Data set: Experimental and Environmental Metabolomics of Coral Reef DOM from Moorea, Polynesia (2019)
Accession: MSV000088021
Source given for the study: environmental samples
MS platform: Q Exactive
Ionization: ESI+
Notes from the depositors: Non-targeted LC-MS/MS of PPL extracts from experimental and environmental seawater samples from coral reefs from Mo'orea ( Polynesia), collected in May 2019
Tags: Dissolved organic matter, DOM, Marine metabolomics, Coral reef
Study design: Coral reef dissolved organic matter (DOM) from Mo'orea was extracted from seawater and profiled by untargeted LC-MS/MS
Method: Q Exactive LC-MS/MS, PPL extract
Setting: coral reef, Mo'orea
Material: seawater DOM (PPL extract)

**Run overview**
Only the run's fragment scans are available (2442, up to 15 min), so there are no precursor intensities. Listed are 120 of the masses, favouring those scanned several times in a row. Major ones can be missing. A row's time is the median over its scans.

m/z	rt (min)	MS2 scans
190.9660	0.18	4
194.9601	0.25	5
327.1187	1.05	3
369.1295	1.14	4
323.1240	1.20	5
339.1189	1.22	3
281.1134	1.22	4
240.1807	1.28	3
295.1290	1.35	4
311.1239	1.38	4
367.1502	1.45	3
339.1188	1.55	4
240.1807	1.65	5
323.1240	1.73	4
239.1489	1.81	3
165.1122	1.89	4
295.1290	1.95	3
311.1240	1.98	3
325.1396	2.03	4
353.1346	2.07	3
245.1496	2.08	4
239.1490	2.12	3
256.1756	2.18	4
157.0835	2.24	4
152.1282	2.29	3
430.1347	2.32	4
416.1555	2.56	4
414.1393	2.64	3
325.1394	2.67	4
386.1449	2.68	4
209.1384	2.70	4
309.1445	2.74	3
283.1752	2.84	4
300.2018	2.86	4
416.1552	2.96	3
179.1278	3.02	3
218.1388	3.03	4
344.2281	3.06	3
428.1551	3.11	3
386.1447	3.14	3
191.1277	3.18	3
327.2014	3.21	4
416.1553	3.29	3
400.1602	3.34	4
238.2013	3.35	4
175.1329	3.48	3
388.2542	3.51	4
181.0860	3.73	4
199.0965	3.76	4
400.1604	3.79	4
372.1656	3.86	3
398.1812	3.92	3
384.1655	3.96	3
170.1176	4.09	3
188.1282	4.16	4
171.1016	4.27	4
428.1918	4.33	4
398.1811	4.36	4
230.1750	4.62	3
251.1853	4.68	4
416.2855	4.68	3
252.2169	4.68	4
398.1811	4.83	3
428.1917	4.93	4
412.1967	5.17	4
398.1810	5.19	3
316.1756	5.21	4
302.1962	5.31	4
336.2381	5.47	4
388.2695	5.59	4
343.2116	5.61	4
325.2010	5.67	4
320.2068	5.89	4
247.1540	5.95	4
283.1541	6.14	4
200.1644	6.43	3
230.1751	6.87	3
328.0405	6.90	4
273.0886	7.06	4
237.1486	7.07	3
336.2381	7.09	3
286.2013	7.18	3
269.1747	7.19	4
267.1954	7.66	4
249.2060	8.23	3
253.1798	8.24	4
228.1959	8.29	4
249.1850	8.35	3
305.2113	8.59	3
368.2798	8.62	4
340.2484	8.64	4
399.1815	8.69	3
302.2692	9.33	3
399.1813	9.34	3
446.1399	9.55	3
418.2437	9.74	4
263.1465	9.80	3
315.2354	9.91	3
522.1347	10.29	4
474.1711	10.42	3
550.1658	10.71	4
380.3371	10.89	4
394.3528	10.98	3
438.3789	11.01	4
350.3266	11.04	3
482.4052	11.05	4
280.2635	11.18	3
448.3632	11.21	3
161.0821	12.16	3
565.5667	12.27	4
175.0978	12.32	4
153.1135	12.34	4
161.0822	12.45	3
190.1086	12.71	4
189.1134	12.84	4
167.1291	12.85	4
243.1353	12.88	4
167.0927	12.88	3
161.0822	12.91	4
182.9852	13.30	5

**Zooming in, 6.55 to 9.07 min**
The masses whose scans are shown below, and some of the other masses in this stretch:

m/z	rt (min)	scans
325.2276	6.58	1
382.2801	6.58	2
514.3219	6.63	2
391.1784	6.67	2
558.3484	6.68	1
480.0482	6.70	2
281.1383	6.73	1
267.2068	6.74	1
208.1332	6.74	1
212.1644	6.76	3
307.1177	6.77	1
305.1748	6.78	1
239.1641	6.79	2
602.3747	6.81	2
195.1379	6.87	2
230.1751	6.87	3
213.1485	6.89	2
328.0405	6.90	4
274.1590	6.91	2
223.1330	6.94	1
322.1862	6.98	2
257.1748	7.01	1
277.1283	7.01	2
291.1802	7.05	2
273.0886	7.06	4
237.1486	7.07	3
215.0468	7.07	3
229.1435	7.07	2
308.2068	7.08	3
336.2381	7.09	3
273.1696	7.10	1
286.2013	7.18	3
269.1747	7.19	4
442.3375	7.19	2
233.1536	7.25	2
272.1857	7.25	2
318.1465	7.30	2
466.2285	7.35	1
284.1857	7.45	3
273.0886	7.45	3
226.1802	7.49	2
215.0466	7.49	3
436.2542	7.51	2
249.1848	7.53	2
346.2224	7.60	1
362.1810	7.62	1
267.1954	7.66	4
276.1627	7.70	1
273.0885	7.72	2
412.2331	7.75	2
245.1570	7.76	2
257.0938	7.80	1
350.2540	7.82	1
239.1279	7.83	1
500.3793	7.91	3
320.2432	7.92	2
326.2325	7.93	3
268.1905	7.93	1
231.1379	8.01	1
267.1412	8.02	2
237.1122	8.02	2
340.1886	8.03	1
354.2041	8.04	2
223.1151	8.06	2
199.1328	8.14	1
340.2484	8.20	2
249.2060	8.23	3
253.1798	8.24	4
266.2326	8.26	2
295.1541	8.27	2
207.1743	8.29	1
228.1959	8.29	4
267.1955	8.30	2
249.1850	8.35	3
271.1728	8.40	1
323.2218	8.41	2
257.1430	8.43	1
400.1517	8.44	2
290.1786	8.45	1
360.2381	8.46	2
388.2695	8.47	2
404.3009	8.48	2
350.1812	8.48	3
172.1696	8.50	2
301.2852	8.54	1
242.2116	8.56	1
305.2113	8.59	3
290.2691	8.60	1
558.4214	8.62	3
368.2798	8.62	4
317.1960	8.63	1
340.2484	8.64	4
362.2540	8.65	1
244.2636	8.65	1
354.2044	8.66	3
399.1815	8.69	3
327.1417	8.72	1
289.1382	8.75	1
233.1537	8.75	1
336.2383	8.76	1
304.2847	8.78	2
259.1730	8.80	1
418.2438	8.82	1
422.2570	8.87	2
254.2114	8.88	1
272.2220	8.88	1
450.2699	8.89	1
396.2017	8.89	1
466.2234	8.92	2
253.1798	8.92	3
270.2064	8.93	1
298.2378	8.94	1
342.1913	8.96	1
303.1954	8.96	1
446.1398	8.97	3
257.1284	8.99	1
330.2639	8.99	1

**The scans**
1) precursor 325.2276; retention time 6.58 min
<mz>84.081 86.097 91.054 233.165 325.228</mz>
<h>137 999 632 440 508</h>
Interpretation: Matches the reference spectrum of Denatonium. Formula C21H29N2O, ion [M]+, structure CC[N+](CC)(CC(=O)Nc1c(C)cccc1C)Cc1ccccc1. Regioisomers cannot be ruled out by MS2. Compound class: Organic acids and derivatives / Carboxylic acids and derivatives.
Peak formulas, by exact mass: 325.228 precursor; 233.165 C14H21N2O+ loss of C7H8; 91.054 C7H7+ benzyl/tropylium; 86.097 C5H12N+; 84.081 C5H10N+

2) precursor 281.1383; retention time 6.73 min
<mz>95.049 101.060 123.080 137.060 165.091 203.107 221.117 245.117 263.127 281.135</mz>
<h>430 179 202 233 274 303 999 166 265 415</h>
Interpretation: C15H21O5+; most likely C15H20O5 as [M+H]+. No structure assigned.
Peak formulas, by exact mass: 281.135 precursor; 263.127 C15H19O4+ loss of H2O; 245.117 C15H17O3+ loss of 2 H2O; 221.117 C13H17O3+ loss of C2H4O2; 203.107 C13H15O2+ loss of C2H6O3; 165.091 C10H13O2+; 137.060 C8H9O2+; 123.080 C8H11O+; 101.060 C5H9O2+; 95.049 C6H7O+

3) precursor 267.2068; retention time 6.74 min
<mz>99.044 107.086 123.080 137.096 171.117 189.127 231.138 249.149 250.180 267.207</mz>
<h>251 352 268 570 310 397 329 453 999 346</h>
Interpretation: Composition C15H27N2O2+; not identified further.
Peak formulas, by exact mass: 267.207 precursor; 250.180 C15H24NO2+ loss of NH3; 189.127 C13H17O+; 171.117 C13H15+; 137.096 C9H13O+; 123.080 C8H11O+; 107.086 C8H11+; 99.044 C5H7O2+

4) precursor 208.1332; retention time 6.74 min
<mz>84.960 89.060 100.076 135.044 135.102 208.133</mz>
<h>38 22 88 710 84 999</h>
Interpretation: Composition C12H18NO2+; not identified further. Class: Benzene and substituted derivatives.
Peak formulas, by exact mass: 208.133 precursor; 135.044 C8H7O2+ loss of C4H11N; 100.076 C5H10NO+

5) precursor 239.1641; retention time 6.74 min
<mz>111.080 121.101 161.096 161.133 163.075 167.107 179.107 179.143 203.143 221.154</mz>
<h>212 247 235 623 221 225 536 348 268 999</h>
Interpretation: C14H23O3+; most likely C14H22O3 as [M+H]+. No structure assigned.
Peak formulas, by exact mass: 221.154 C14H21O2+ loss of H2O; 203.143 C14H19O+ loss of 2 H2O; 179.143 C12H19O+ loss of C2H4O2; 179.107 C11H15O2+ loss of C3H8O; 167.107 C10H15O2+ loss of C4H8O; 161.133 C12H17+ loss of C2H6O3; 161.096 C11H13O+; 121.101 C9H13+; 111.080 C7H11O+

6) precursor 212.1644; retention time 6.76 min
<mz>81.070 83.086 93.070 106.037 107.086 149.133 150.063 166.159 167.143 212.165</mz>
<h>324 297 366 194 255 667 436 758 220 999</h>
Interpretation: Composition C12H22NO2+; not identified further.
Candidates, with the chance of each: 7% azacyclotridecane-2,13-dione, O=C1CCCCCCCCCCC(=O)N1 as [M+H]+; 5% 12-amino-12-oxododecanoic acid, NC(=O)CCCCCCCCCCC(=O)O as [M+H-H2O]+ (in silico); 88% other
Peak formulas, by exact mass: 212.165 precursor; 167.143 C11H19O+ loss of CH3NO; 166.159 C11H20N+ loss of CH2O2; 149.133 C11H17+ loss of CH5NO2; 107.086 C8H11+; 93.070 C7H9+; 83.086 C6H11+; 81.070 C6H9+

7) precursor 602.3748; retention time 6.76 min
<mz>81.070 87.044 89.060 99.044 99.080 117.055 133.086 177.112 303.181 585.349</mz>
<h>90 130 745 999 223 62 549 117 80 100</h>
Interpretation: C27H56NO13+; most likely C27H52O13 as [M+NH4]+. No structure assigned.
Peak formulas, by exact mass: 585.349 C27H53O13+ loss of NH3; 303.181 C15H27O6+; 177.112 C8H17O4+; 133.086 C6H13O3+; 117.055 C5H9O3+; 99.080 C6H11O+; 99.044 C5H7O2+; 89.060 C4H9O2+; 87.044 C4H7O2+; 81.070 C6H9+

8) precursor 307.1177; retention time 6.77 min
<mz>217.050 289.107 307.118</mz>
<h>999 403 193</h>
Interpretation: C16H19O6+; most likely C16H18O6 as [M+H]+. No structure assigned.
Peak formulas, by exact mass: 307.118 precursor; 289.107 C16H17O5+ loss of H2O; 217.050 C12H9O4+ loss of C4H10O2

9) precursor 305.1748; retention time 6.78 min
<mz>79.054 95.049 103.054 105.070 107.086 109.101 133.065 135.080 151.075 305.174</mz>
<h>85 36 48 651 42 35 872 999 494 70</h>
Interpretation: Composition C18H25O4+; not identified further.
Peak formulas, by exact mass: 305.174 precursor; 151.075 C9H11O2+; 135.080 C9H11O+; 133.065 C9H9O+; 107.086 C8H11+; 105.070 C8H9+; 103.054 C8H7+; 79.054 C6H7+

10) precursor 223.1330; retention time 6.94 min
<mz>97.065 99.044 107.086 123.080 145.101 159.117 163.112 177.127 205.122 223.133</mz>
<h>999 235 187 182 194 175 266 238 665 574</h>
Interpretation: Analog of 1,2-Dihydro-alpha-santonin (CC1=C2C3OC(=O)C(C)C3CCC2(C)CCC1=O); mass difference -26.0157, -C2H2. Ion C13H19O3+, neutral C13H18O3. Treat the relationship as a lead only.
Peak formulas, by exact mass: 223.133 precursor; 205.122 C13H17O2+ loss of H2O; 177.127 C12H17O+ loss of CH2O2; 163.112 C11H15O+ loss of C2H4O2; 159.117 C12H15+ loss of CH2O2 + H2O; 145.101 C11H13+ loss of C2H6O3; 123.080 C8H11O+; 107.086 C8H11+; 99.044 C5H7O2+; 97.065 C6H9O+

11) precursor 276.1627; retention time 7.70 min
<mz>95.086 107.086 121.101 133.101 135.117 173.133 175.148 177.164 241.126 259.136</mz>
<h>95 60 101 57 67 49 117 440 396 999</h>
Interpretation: Composition C13H26NO3S+; not identified further.
Peak formulas, by exact mass: 259.136 C13H23O3S+ loss of NH3; 241.126 C13H21O2S+ loss of H2O + NH3; 177.164 C13H21+; 175.148 C13H19+; 173.133 C13H17+; 135.117 C10H15+; 133.101 C10H13+; 121.101 C9H13+; 107.086 C8H11+; 95.086 C7H11+

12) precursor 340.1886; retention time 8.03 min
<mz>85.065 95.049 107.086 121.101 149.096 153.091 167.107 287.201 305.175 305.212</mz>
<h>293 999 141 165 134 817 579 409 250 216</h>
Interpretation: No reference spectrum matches. No formula scored well. By mass alone: 167.107 C10H15O2+, 153.091 C9H13O2+, 149.096 C10H13O+, 121.101 C9H13+, 107.086 C8H11+, 95.049 C6H7O+, 85.065 C5H9O+.

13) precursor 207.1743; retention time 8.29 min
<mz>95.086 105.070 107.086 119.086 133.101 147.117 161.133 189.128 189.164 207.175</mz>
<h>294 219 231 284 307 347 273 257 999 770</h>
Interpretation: Composition C14H23O+; not identified further.
Peak formulas, by exact mass: 207.175 precursor; 189.164 C14H21+ loss of H2O; 161.133 C12H17+ loss of C2H6O; 147.117 C11H15+ loss of C3H8O; 133.101 C10H13+ loss of C4H10O; 119.086 C9H11+ loss of C5H12O; 107.086 C8H11+; 105.070 C8H9+; 95.086 C7H11+

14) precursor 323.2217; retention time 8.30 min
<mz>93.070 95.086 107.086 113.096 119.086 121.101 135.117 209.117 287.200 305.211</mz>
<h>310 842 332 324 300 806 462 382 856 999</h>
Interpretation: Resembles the [M+H-2H2O]+ spectrum of FA 18:2;O3 (m/z 293.2111); the precursor differs by +CH2O. That gives C19H31O4+. Treat the relationship as a lead only.
Peak formulas, by exact mass: 305.211 C19H29O3+ loss of H2O; 287.200 C19H27O2+ loss of 2 H2O; 135.117 C10H15+; 121.101 C9H13+; 119.086 C9H11+; 113.096 C7H13O+; 107.086 C8H11+; 95.086 C7H11+; 93.070 C7H9+

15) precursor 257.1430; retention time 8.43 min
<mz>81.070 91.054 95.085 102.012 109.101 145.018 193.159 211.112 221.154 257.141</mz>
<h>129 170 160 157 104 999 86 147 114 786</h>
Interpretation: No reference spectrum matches. Formula candidates: C11H21N4OS+, score 0.42. By mass alone: 109.101 C8H13+, 95.085 C7H11+, 91.054 C7H7+, 81.070 C6H9+.

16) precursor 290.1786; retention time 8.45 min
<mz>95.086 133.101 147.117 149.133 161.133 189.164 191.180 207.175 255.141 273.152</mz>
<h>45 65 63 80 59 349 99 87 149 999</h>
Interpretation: C14H28NO3S+; most likely C14H24O3S as [M+NH4]+. No structure assigned.
Peak formulas, by exact mass: 273.152 C14H25O3S+ loss of NH3; 255.141 C14H23O2S+ loss of H2O + NH3; 207.175 C14H23O+; 191.180 C14H23+; 189.164 C14H21+; 161.133 C12H17+; 149.133 C11H17+; 147.117 C11H15+; 133.101 C10H13+; 95.086 C7H11+

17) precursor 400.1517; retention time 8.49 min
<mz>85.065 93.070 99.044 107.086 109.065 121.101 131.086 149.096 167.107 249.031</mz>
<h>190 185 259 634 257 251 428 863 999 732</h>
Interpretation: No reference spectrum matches. No formula scored well. By mass alone: 167.107 C10H15O2+, 149.096 C10H13O+, 131.086 C10H11+, 121.101 C9H13+, 109.065 C7H9O+, 107.086 C8H11+, 99.044 C5H7O2+, 93.070 C7H9+, 85.065 C5H9O+.

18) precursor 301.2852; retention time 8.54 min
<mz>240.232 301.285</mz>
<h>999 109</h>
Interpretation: Likely lauramidopropyl dimethylamine oxide, CCCCCCCCCCCC(=O)NCCC[N+](C)(C)[O-] or a close isomer (C17H36N2O2, [M+H]+). Class: Fatty Acyls.
Peak formulas, by exact mass: 301.285 precursor; 240.232 C15H30NO+ loss of C2H7NO

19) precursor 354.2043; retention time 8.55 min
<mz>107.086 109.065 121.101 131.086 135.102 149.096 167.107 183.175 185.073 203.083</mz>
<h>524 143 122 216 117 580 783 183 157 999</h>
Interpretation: C20H29NNaO3+; most likely C20H29NO3 as [M+Na]+. No structure assigned. Another ion of the same compound would help confirm this.
Peak formulas, by exact mass: 183.175 C12H23O+; 167.107 C10H15O2+; 149.096 C10H13O+; 135.102 C6H15O3+; 131.086 C10H11+; 121.101 C9H13+; 109.065 C7H9O+; 107.086 C8H11+

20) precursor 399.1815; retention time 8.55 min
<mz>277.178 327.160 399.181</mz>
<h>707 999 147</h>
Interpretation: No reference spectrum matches. Formula candidates: C18H32NaO6S+, score 0.09.

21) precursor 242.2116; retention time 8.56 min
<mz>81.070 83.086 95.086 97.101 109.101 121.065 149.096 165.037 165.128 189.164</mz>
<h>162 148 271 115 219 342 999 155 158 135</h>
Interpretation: Composition C14H28NO2+; not identified further.
Peak formulas, by exact mass: 189.164 C14H21+ loss of 2 H2O + NH3; 165.128 C11H17O+; 121.065 C8H9O+; 109.101 C8H13+; 97.101 C7H13+; 95.086 C7H11+; 83.086 C6H11+; 81.070 C6H9+

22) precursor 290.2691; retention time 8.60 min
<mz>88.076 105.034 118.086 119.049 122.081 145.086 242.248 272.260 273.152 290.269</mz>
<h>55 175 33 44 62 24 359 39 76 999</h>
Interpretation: Best ion formula, uncertain: C16H36NO3+.
Peak formulas, by exact mass: 290.269 precursor; 242.248 C15H32NO+ loss of CH4O2; 145.086 C7H13O3+; 122.081 C4H12NO3+; 118.086 C5H12NO2+; 88.076 C4H10NO+

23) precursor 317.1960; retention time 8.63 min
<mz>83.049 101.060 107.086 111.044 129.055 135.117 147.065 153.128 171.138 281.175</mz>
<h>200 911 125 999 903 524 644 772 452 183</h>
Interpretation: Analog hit: 3-hydroxydecanoyl glutamic acid | CCCCCCCC(O)CC(=O)NC(CCC(=O)O)C(=O)O | [M+H]+ | delta -0.9952 | +CH -N. So [M+H]+ of C16H28O6. The scaffold is a hypothesis.
Peak formulas, by exact mass: 281.175 C16H25O4+ loss of 2 H2O; 153.128 C10H17O+; 147.065 C6H11O4+; 135.117 C10H15+; 129.055 C6H9O3+; 107.086 C8H11+; 101.060 C5H9O2+; 83.049 C5H7O+

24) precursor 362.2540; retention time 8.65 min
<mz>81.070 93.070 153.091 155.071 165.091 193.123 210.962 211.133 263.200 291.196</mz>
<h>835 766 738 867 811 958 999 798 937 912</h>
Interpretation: C18H36NO6+; most likely C18H32O6 as [M+NH4]+. No structure assigned. A better scan would help confirm this.
Peak formulas, by exact mass: 291.196 C18H27O3+; 263.200 C17H27O2+; 193.123 C12H17O2+; 165.091 C10H13O2+; 155.071 C8H11O3+; 153.091 C9H13O2+; 93.070 C7H9+; 81.070 C6H9+

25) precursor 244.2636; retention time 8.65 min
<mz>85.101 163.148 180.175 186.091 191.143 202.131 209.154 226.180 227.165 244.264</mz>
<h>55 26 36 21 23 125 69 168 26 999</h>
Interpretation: Best ion formula, uncertain: C15H34NO+. Another ion of the same compound would help confirm this.

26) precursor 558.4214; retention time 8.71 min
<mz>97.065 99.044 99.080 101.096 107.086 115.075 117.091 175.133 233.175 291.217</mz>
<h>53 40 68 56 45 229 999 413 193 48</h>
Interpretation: [M+NH4]+ of C27H56O10; best candidate, uncertain: PPG (9), CC(O)COC(C)COC(C)COC(C)COC(C)COC(C)COC(C)COC(C)COC(C)CO. Class: Organooxygen compounds.
Candidates for C27H56O10 [M+NH4]+, with the chance of each: 65% PPG (9), CC(O)COC(C)COC(C)COC(C)COC(C)COC(C)COC(C)COC(C)COC(C)CO; 35% other
Peak formulas, by exact mass: 291.217 C15H31O5+; 233.175 C12H25O4+; 175.133 C9H19O3+; 117.091 C6H13O2+; 115.075 C6H11O2+; 107.086 C8H11+; 101.096 C6H13O+; 99.080 C6H11O+; 97.065 C6H9O+

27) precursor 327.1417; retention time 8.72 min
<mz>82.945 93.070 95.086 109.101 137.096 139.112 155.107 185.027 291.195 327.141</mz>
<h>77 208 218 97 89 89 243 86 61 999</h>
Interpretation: C14H24NaO7+; most likely C14H24O7 as [M+Na]+. No structure assigned. Class: Carboxylic acids and derivatives. Another ion of the same compound would help confirm this.
Peak formulas, by exact mass: 327.141 precursor; 155.107 C9H15O2+; 139.112 C9H15O+; 137.096 C9H13O+; 109.101 C8H13+; 95.086 C7H11+; 93.070 C7H9+

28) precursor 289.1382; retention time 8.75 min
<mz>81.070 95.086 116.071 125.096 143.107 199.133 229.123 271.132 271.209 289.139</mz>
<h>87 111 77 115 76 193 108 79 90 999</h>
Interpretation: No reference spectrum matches. No formula scored well. By mass alone: 143.107 C8H15O2+, 125.096 C8H13O+, 116.071 C5H10NO2+, 95.086 C7H11+, 81.070 C6H9+.

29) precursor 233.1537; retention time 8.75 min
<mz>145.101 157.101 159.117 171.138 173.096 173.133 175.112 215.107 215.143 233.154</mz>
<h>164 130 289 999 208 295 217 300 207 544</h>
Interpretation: Composition C15H21O2+; not identified further.
Peak formulas, by exact mass: 233.154 precursor; 215.143 C15H19O+ loss of H2O; 175.112 C12H15O+ loss of C3H6O; 173.133 C13H17+ loss of C2H4O2; 173.096 C12H13O+ loss of C3H8O; 159.117 C12H15+ loss of C3H6O2; 157.101 C12H13+ loss of C3H8O2; 145.101 C11H13+ loss of C4H8O2

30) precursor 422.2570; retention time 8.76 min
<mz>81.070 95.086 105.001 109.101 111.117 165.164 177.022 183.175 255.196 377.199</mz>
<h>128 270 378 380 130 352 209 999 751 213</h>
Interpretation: Best ion formula, uncertain: C20H40NO6S+. Another ion of the same compound would help confirm this.
Peak formulas, by exact mass: 377.199 C18H33O6S+ loss of C2H7N; 255.196 C15H27O3+; 183.175 C12H23O+; 177.022 C6H9O4S+; 165.164 C12H21+; 111.117 C8H15+; 109.101 C8H13+; 105.001 C3H5O2S+; 95.086 C7H11+; 81.070 C6H9+

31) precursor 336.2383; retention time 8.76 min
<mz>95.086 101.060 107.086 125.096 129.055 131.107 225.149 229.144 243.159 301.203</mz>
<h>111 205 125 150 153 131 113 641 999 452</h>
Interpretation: C16H34NO6+; most likely C16H30O6 as [M+NH4]+. No structure assigned.
Peak formulas, by exact mass: 243.159 C13H23O4+; 225.149 C13H21O3+; 131.107 C7H15O2+; 129.055 C6H9O3+; 125.096 C8H13O+; 107.086 C8H11+; 101.060 C5H9O2+; 95.086 C7H11+

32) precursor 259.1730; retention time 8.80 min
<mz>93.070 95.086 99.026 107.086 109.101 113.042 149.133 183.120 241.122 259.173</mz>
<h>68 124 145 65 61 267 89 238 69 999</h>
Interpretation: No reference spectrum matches. Formula candidates: C14H27O2S+, score 0.30. By mass alone: 109.101 C8H13+, 95.086 C7H11+.

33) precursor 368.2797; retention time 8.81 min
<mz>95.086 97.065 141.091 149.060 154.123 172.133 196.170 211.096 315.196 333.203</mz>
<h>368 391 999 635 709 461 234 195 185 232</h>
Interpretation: Best ion formula, uncertain: C21H38NO4+.
Peak formulas, by exact mass: 211.096 C11H15O4+; 196.170 C12H22NO+; 172.133 C9H18NO2+; 154.123 C9H16NO+; 149.060 C9H9O2+; 141.091 C8H13O2+; 97.065 C6H9O+; 95.086 C7H11+

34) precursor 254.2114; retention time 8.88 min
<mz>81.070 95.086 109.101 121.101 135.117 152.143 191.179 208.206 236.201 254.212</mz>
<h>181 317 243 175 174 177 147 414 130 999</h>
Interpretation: Composition C15H28NO2+; not identified further.
Peak formulas, by exact mass: 254.212 precursor; 236.201 C15H26NO+ loss of H2O; 208.206 C14H26N+ loss of CH2O2; 191.179 C14H23+ loss of CH5NO2; 152.143 C10H18N+; 135.117 C10H15+; 121.101 C9H13+; 109.101 C8H13+; 95.086 C7H11+; 81.070 C6H9+

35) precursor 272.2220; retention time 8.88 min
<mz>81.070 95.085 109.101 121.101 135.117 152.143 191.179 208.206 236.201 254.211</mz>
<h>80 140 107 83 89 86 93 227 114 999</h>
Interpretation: C15H30NO3+; most likely C15H29NO3 as [M+H]+. No structure assigned.
Candidates for C15H29NO3 [M+H]+, with the chance of each: 16% 15-amino-15-oxopentadecanoic acid, NC(=O)CCCCCCCCCCCCCC(=O)O (in silico); 84% other
Peak formulas, by exact mass: 254.211 C15H28NO2+ loss of H2O; 236.201 C15H26NO+ loss of 2 H2O; 208.206 C14H26N+ loss of CH2O2 + H2O; 191.179 C14H23+; 152.143 C10H18N+; 135.117 C10H15+; 121.101 C9H13+; 109.101 C8H13+; 95.085 C7H11+; 81.070 C6H9+

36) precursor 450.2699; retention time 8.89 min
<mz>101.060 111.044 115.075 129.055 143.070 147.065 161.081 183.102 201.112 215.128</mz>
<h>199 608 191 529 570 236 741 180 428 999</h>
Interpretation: C21H40NO9+; most likely C21H36O9 as [M+NH4]+. No structure assigned.
Peak formulas, by exact mass: 215.128 C11H19O4+; 201.112 C10H17O4+; 183.102 C10H15O3+; 161.081 C7H13O4+; 147.065 C6H11O4+; 143.070 C7H11O3+; 129.055 C6H9O3+; 115.075 C6H11O2+; 111.044 C6H7O2+; 101.060 C5H9O2+

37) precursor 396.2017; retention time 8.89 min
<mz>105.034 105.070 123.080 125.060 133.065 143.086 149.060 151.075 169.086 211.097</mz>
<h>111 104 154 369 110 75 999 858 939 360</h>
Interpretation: C20H30NO7+; most likely C20H26O7 as [M+NH4]+. No structure assigned.
Peak formulas, by exact mass: 211.097 C11H15O4+; 169.086 C9H13O3+; 151.075 C9H11O2+; 149.060 C9H9O2+; 143.086 C11H11+; 133.065 C9H9O+; 125.060 C7H9O2+; 123.080 C8H11O+; 105.070 C8H9+; 105.034 C7H5O+

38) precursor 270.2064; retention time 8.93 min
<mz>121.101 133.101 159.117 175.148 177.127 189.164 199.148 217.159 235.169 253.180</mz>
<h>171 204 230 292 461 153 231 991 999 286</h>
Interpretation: C15H28NO3+; most likely C15H24O3 as [M+NH4]+. No structure assigned.
Peak formulas, by exact mass: 253.180 C15H25O3+ loss of NH3; 235.169 C15H23O2+ loss of H2O + NH3; 217.159 C15H21O+ loss of 2 H2O + NH3; 199.148 C15H19+; 189.164 C14H21+; 177.127 C12H17O+; 175.148 C13H19+; 159.117 C12H15+; 133.101 C10H13+; 121.101 C9H13+

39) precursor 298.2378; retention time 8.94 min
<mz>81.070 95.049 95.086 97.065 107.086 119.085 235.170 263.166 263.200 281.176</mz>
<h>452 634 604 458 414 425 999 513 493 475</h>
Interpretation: Composition C17H32NO3+; not identified further.
Peak formulas, by exact mass: 263.200 C17H27O2+ loss of H2O + NH3; 235.170 C15H23O2+; 119.085 C9H11+; 107.086 C8H11+; 97.065 C6H9O+; 95.086 C7H11+; 95.049 C6H7O+; 81.070 C6H9+

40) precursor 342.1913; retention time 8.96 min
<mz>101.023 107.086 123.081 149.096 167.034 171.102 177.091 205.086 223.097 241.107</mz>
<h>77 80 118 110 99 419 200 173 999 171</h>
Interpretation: C17H28NO6+; most likely C17H24O6 as [M+NH4]+. No structure assigned.
Peak formulas, by exact mass: 241.107 C12H17O5+; 223.097 C12H15O4+; 177.091 C11H13O2+; 171.102 C9H15O3+; 167.034 C8H7O4+; 149.096 C10H13O+; 123.081 C8H11O+; 107.086 C8H11+; 101.023 C4H5O3+

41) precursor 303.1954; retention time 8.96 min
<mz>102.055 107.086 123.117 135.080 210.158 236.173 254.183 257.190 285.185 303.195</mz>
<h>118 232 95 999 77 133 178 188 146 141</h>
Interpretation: Composition C19H27O3+; not identified further.
Peak formulas, by exact mass: 303.195 precursor; 285.185 C19H25O2+ loss of H2O; 257.190 C18H25O+ loss of CH2O2; 135.080 C9H11O+; 123.117 C9H15+; 107.086 C8H11+

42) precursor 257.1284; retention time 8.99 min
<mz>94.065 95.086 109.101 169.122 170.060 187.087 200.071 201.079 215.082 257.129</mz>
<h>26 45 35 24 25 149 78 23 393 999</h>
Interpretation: Tentative: IPPD-Q (C15H16N2O2, [M+H]+), CC(C)NC1=CC(=O)C(Nc2ccccc2)=CC1=O, or a close isomer.
Peak formulas, by exact mass: 257.129 precursor; 215.082 C12H11N2O2+ loss of C3H6; 200.071 C12H10NO2+ loss of C3H7N; 187.087 C11H11N2O+ loss of C4H6O; 170.060 C11H8NO+ loss of C4H9NO; 94.065 C6H8N+

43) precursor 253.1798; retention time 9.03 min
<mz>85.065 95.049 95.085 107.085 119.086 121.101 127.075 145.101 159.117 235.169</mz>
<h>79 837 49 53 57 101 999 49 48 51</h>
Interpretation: Comes out with scan 38, and the two masses fit one molecule, C15H24O3, as [M+NH4]+ there and [M+H]+ here. The ion is then C15H25O3+.
Peak formulas, by exact mass: 235.169 C15H23O2+ loss of H2O; 159.117 C12H15+; 127.075 C7H11O2+; 121.101 C9H13+; 119.086 C9H11+; 107.085 C8H11+; 95.085 C7H11+; 95.049 C6H7O+; 85.065 C5H9O+

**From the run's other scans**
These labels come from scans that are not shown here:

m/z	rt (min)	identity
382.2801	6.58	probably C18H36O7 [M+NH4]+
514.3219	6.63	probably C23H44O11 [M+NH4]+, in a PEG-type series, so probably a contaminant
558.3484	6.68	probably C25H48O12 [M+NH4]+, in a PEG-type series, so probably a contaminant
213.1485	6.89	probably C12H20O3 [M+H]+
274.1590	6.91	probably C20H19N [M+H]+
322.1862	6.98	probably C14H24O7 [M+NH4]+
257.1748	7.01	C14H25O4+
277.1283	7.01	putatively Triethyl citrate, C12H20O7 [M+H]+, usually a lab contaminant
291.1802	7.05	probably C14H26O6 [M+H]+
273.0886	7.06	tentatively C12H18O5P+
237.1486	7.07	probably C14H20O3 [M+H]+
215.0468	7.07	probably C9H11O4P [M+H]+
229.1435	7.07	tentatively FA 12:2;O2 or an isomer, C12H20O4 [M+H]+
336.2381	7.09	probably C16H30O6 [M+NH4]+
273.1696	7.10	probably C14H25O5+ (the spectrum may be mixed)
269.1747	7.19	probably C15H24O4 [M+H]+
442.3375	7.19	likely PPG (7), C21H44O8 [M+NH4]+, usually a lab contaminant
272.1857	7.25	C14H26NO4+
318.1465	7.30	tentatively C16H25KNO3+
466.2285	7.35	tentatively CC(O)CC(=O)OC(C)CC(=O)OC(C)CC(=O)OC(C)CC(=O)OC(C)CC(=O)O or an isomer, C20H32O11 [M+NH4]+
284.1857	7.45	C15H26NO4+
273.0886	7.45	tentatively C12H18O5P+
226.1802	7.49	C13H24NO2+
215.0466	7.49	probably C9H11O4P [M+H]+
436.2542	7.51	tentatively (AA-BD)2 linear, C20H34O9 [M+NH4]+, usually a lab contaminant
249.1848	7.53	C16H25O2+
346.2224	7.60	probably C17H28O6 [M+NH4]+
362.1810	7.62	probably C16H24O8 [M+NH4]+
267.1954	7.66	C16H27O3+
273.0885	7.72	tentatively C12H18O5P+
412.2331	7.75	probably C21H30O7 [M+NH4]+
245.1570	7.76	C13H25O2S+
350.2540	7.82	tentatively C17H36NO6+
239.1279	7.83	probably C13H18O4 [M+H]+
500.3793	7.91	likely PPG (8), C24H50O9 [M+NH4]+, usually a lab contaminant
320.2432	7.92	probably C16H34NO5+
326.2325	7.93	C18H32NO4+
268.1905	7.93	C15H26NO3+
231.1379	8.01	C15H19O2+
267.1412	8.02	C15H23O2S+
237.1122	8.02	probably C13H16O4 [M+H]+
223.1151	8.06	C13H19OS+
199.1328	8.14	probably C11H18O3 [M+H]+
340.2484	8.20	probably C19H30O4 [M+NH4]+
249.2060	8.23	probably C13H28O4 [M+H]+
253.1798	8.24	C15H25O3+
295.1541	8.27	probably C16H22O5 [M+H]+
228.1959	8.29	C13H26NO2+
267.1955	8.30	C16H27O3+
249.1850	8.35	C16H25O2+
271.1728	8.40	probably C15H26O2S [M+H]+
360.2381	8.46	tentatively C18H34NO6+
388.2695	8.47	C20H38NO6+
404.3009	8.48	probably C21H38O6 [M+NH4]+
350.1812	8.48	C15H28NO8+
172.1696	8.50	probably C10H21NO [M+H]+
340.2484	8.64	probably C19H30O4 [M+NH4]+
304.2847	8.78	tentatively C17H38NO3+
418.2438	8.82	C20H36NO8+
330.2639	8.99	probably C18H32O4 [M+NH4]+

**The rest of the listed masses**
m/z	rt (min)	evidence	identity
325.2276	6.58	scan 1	putatively Denatonium, C21H29N2O [M]+, usually a lab contaminant
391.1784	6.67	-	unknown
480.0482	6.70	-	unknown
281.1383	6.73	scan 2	probably C15H20O5 [M+H]+
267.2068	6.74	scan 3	C15H27N2O2+
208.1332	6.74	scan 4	C12H18NO2+
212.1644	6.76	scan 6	C12H22NO2+
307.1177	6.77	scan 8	probably C16H18O6 [M+H]+
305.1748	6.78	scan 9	C18H25O4+
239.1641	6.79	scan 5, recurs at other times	probably C14H22O3 [M+H]+ (perhaps background, or a peak's tail)
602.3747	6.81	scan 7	probably C27H52O13 [M+NH4]+, in a PEG-type series, so probably a contaminant
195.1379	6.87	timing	probably [M+H-H2O]+ of the molecule that gives 213.1485 (C12H20O3)
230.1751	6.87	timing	probably [M+NH4]+ of the molecule that gives 213.1485 (C12H20O3)
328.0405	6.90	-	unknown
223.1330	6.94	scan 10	C13H19O3+
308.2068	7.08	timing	probably [M+NH4]+ of the molecule that gives 291.1802 (C14H26O6)
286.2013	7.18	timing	probably [M+NH4]+ of the molecule that gives 269.1747 (C15H24O4)
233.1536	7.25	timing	probably [M+H-2H2O]+ of the molecule that gives 269.1747 (C15H24O4)
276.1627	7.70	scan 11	C13H26NO3S+
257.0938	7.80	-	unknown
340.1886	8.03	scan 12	unknown
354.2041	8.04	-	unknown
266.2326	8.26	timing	probably [M+NH4]+ of the molecule that gives 249.2060 (C13H28O4)
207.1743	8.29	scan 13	C14H23O+
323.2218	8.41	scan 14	C19H31O4+
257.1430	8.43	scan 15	unknown
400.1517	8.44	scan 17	unknown
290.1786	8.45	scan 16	probably C14H24O3S [M+NH4]+
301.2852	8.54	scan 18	likely lauramidopropyl dimethylamine oxide or an isomer, C17H36N2O2 [M+H]+, usually a lab contaminant
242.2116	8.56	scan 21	C14H28NO2+
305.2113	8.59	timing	probably [M+H-H2O]+ of the molecule that gives 340.2484 (C19H30O4)
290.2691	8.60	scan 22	tentatively C16H36NO3+
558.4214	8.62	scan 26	tentatively PPG (9), C27H56O10 [M+NH4]+, usually a lab contaminant
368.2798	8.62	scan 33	tentatively C21H38NO4+
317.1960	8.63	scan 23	probably C16H28O6 [M+H]+
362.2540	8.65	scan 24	probably C18H32O6 [M+NH4]+
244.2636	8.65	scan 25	tentatively C15H34NO+
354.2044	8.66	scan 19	probably C20H29NO3 [M+Na]+
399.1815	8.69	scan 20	unknown
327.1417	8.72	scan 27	probably C14H24O7 [M+Na]+
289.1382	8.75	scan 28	unknown
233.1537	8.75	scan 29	C15H21O2+
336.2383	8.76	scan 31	probably C16H30O6 [M+NH4]+
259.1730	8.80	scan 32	unknown
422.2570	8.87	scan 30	tentatively C20H40NO6S+
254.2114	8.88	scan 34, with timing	probably [M+H-H2O]+ of the molecule that gives 272.2220 (C15H29NO3)
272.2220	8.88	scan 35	probably C15H29NO3 [M+H]+
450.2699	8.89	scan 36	probably C21H36O9 [M+NH4]+
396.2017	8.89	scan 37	probably C20H26O7 [M+NH4]+
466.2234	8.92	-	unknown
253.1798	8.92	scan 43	probably C15H24O3 [M+H]+
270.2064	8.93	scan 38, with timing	probably [M+NH4]+ of the molecule that gives 253.1798 (C15H24O3)
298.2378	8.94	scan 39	C17H32NO3+
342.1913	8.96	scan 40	probably C17H24O6 [M+NH4]+
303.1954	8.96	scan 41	C19H27O3+
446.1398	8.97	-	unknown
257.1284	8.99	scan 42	tentatively IPPD-Q or an isomer, C15H16N2O2 [M+H]+, usually a lab contaminant

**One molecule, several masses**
- At 6.89 min, 3 masses probably come from one molecule, C12H20O3: 213.1485 [M+H]+, 230.1751 [M+NH4]+ and 195.1379 [M+H-H2O]+.
- At 7.05 min, 2 masses probably come from one molecule, C14H26O6: 291.1802 [M+H]+ and 308.2068 [M+NH4]+.
- At 7.19 min, 3 masses probably come from one molecule, C15H24O4: 269.1747 [M+H]+, 286.2013 [M+NH4]+ and 233.1536 [M+H-2H2O]+.
- At 8.23 min, 2 masses probably come from one molecule, C13H28O4: 249.2060 [M+H]+ and 266.2326 [M+NH4]+.
- At 8.64 min, 2 masses probably come from one molecule, C19H30O4: 340.2484 [M+NH4]+ and 305.2113 [M+H-H2O]+.
- At 8.88 min, 2 masses probably come from one molecule, C15H29NO3: 272.2220 [M+H]+ and 254.2114 [M+H-H2O]+.
- At 8.92 min, 2 masses probably come from one molecule, C15H24O3: 253.1798 [M+H]+ and 270.2064 [M+NH4]+.